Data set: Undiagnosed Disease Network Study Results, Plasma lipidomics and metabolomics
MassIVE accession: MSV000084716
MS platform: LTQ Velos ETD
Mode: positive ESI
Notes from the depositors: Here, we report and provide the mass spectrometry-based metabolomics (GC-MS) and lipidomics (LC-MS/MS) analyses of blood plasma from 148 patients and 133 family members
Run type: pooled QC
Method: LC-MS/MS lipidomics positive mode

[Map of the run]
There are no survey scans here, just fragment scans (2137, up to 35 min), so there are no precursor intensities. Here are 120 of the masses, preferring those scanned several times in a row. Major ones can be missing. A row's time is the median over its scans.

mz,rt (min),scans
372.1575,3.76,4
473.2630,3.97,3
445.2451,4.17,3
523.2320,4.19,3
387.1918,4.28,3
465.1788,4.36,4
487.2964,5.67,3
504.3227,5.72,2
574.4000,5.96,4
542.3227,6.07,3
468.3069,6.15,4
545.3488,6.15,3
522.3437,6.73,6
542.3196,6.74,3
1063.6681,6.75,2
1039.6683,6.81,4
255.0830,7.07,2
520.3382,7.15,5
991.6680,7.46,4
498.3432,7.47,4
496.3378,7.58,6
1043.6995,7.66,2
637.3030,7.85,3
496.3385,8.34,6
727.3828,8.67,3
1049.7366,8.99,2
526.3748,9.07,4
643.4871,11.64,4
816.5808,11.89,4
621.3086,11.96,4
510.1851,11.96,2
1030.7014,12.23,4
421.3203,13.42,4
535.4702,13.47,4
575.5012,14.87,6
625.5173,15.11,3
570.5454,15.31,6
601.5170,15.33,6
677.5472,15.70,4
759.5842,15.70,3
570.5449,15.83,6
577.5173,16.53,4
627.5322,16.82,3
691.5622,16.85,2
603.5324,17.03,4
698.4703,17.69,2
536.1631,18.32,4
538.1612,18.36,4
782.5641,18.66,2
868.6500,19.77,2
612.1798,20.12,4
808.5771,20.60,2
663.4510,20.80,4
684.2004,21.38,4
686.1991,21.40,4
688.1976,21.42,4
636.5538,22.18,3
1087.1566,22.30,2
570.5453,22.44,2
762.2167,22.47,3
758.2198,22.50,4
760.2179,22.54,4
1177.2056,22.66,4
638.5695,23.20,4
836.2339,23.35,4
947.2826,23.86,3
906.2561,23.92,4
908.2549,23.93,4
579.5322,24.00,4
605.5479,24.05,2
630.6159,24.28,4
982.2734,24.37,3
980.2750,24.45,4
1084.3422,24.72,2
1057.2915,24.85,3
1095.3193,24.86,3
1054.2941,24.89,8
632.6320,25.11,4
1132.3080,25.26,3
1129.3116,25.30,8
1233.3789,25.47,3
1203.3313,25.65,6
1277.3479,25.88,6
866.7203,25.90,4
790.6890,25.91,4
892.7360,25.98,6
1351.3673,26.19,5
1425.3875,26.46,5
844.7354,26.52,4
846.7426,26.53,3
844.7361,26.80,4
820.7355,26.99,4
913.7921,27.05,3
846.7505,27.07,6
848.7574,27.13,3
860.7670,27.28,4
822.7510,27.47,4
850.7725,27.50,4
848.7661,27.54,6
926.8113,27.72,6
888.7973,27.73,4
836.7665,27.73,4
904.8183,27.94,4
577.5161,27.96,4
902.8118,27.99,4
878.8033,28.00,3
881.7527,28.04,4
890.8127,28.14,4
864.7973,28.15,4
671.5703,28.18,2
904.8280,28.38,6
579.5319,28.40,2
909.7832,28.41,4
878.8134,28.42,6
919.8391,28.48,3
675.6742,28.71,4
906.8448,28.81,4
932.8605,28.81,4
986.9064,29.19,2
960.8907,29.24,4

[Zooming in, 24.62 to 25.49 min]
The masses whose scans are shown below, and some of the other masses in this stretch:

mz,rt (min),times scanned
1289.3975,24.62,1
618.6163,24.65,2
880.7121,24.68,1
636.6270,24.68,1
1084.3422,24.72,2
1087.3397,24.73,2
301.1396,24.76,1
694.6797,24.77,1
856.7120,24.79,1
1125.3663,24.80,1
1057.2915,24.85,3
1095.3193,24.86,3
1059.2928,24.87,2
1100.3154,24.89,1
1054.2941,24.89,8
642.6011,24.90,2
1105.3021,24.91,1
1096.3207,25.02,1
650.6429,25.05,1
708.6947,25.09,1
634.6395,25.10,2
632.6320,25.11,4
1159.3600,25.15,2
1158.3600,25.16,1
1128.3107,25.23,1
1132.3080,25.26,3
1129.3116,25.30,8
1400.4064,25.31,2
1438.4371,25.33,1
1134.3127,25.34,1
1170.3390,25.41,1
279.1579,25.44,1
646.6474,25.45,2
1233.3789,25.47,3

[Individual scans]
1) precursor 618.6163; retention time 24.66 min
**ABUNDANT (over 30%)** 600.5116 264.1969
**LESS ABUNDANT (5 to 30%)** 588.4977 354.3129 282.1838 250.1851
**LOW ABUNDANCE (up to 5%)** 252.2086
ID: The ion is C41H80NO2+. A better scan would help confirm this. Some main peaks are unassigned, so the spectrum may be mixed.

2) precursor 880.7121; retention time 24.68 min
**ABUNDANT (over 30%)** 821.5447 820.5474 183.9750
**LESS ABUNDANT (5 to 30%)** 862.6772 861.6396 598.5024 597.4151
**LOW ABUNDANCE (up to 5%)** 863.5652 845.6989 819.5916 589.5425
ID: Best ion formula, uncertain: C52H99NO7P+. A better scan would help confirm this.

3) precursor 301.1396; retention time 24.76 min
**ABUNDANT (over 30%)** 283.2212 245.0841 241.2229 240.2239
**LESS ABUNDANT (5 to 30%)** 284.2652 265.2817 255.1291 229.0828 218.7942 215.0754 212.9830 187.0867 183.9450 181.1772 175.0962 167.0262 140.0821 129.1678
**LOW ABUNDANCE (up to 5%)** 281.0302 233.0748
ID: Best ion formula, uncertain: C16H22NaO4+. A better scan would help confirm this.

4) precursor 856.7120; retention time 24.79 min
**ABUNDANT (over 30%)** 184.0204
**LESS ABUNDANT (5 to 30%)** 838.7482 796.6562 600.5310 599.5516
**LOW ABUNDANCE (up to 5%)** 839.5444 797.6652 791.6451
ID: Best ion formula, uncertain: C50H99NO7P+. A better scan would help confirm this. Some main peaks are unassigned, so the spectrum may be mixed.

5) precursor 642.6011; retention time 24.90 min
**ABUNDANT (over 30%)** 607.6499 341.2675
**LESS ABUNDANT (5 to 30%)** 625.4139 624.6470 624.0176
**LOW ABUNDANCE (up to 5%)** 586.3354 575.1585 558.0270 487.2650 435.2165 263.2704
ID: Best ion formula, uncertain: C39H80NO5+.

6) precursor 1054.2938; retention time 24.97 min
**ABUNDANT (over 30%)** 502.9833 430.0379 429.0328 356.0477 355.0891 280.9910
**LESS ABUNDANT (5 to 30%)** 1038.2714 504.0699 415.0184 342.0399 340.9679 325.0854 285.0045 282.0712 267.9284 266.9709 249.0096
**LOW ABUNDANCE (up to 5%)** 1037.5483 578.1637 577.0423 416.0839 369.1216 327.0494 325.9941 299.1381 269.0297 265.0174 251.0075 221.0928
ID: Reads as siloxane background ion. A better scan would help confirm this.

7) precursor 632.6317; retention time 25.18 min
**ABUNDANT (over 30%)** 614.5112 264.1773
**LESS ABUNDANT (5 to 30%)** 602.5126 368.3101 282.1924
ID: Best ion formula, uncertain: C42H82NO2+. A better scan would help confirm this. Some main peaks are unassigned, so the spectrum may be mixed.

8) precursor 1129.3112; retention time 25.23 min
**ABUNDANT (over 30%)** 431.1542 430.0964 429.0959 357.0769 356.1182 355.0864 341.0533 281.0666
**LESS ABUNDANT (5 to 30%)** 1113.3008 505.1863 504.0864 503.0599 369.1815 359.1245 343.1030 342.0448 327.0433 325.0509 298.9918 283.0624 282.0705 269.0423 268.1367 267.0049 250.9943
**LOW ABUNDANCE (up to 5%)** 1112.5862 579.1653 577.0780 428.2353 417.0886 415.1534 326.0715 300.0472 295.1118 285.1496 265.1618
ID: Reads as siloxane background ion. A better scan would help confirm this.

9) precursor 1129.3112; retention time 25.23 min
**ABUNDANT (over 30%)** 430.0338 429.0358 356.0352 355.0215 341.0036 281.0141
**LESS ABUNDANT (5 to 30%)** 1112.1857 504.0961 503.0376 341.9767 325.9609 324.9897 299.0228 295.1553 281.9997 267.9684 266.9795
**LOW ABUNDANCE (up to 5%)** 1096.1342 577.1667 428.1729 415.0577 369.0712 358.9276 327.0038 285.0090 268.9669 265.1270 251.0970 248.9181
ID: Reads as siloxane background ion. A better scan would help confirm this.

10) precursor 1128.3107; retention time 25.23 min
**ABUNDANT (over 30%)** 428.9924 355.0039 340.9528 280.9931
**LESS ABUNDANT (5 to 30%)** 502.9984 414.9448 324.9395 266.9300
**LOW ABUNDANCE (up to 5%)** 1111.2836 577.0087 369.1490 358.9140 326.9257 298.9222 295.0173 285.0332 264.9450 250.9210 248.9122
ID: Reads as siloxane background ion. A better scan would help confirm this.

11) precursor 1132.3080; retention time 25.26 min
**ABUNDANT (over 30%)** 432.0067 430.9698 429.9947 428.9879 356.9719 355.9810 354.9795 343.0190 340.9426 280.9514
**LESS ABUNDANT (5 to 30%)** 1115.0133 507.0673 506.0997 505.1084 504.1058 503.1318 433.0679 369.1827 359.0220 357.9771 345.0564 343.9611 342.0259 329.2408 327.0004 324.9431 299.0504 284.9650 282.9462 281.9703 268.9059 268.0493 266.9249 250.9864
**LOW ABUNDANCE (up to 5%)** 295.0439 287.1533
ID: Reads as siloxane background ion. A better scan would help confirm this.

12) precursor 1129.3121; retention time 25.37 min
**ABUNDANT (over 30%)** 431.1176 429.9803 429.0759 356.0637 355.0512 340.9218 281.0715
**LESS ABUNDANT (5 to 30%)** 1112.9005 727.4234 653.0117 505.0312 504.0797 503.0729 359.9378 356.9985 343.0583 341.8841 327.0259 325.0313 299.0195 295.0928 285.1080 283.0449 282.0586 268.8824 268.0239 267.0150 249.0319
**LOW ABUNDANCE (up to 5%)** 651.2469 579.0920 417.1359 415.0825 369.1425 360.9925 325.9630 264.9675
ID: Reads as siloxane background ion. A better scan would help confirm this.

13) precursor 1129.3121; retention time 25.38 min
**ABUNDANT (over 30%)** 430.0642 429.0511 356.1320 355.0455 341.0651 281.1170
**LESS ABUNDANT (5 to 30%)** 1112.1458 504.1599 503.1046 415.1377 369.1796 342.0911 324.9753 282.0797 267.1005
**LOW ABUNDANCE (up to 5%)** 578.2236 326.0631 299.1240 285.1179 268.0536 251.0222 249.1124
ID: Reads as siloxane background ion. A better scan would help confirm this.

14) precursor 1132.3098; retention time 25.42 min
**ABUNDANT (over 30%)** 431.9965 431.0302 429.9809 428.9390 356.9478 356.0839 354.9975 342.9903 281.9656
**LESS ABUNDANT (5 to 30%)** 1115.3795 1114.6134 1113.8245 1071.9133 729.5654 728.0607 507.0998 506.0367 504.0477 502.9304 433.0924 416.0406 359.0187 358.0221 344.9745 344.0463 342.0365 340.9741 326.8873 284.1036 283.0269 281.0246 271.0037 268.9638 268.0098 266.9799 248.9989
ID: Reads as siloxane background ion. A better scan would help confirm this.

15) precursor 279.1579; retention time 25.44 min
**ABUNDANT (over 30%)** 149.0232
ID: Likely formula C16H22O4 ([M+H]+, ion C16H23O4+). Likely class: Benzene and substituted derivatives.
Candidates for C16H22O4 [M+H]+, with the chance of each: Dibutyl phthalate, CCCCOC(=O)c1ccccc1C(=O)OCCCC 0.18; Diisobutyl phthalate, CC(C)COC(=O)c1ccccc1C(=O)OCC(C)C 0.06; Octyl hydrogen phthalate, CCCCCCCCOC(=O)c1ccccc1C(=O)O 0.06; something else 0.70
Annotated peaks: 149.0232 C8H5O3+

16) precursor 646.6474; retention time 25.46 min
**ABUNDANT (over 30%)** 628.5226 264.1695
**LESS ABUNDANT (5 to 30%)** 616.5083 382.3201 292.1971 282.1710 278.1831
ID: The ion is C43H84NO2+. A better scan would help confirm this. Some main peaks are unassigned, so the spectrum may be mixed.

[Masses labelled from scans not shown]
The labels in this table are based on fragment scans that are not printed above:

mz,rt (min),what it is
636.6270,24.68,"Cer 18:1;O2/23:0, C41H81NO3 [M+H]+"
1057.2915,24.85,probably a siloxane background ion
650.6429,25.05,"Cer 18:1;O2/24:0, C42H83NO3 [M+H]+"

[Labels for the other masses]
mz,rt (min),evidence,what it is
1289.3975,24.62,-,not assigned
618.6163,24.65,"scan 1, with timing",probably [M+H-H2O]+ of the molecule that gives 636.6270 (Cer 18:1;O2/23:0)
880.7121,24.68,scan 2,tentatively C52H99NO7P+
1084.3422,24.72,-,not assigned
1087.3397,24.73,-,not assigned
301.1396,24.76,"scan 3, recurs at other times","tentatively C16H22NaO4+ (perhaps background, or a peak's tail)"
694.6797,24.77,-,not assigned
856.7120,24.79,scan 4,tentatively C50H99NO7P+ (the spectrum may be mixed)
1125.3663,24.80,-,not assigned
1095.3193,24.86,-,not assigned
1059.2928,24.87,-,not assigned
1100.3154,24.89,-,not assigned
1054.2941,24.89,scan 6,probably a siloxane background ion
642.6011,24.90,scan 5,tentatively C39H80NO5+
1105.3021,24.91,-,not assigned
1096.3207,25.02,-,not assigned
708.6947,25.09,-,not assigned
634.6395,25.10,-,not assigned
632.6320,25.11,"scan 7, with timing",probably [M+H-H2O]+ of the molecule that gives 650.6429 (Cer 18:1;O2/24:0)
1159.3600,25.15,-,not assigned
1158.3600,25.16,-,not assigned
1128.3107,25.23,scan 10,probably a siloxane background ion
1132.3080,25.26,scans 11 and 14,probably a siloxane background ion
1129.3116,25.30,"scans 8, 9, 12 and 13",probably a siloxane background ion
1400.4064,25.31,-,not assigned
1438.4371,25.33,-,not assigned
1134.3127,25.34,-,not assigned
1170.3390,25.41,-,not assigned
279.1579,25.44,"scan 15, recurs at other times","probably C16H22O4 [M+H]+ (perhaps background, or a peak's tail)"
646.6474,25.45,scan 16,probably C43H84NO2+ (the spectrum may be mixed)
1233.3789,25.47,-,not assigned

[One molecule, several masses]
- At 24.68 min, 2 masses probably come from one molecule, Cer 18:1;O2/23:0 (C41H81NO3): 636.6270 [M+H]+ and 618.6163 [M+H-H2O]+.
- At 25.05 min, 2 masses probably come from one molecule, Cer 18:1;O2/24:0 (C42H83NO3): 650.6429 [M+H]+ and 632.6320 [M+H-H2O]+.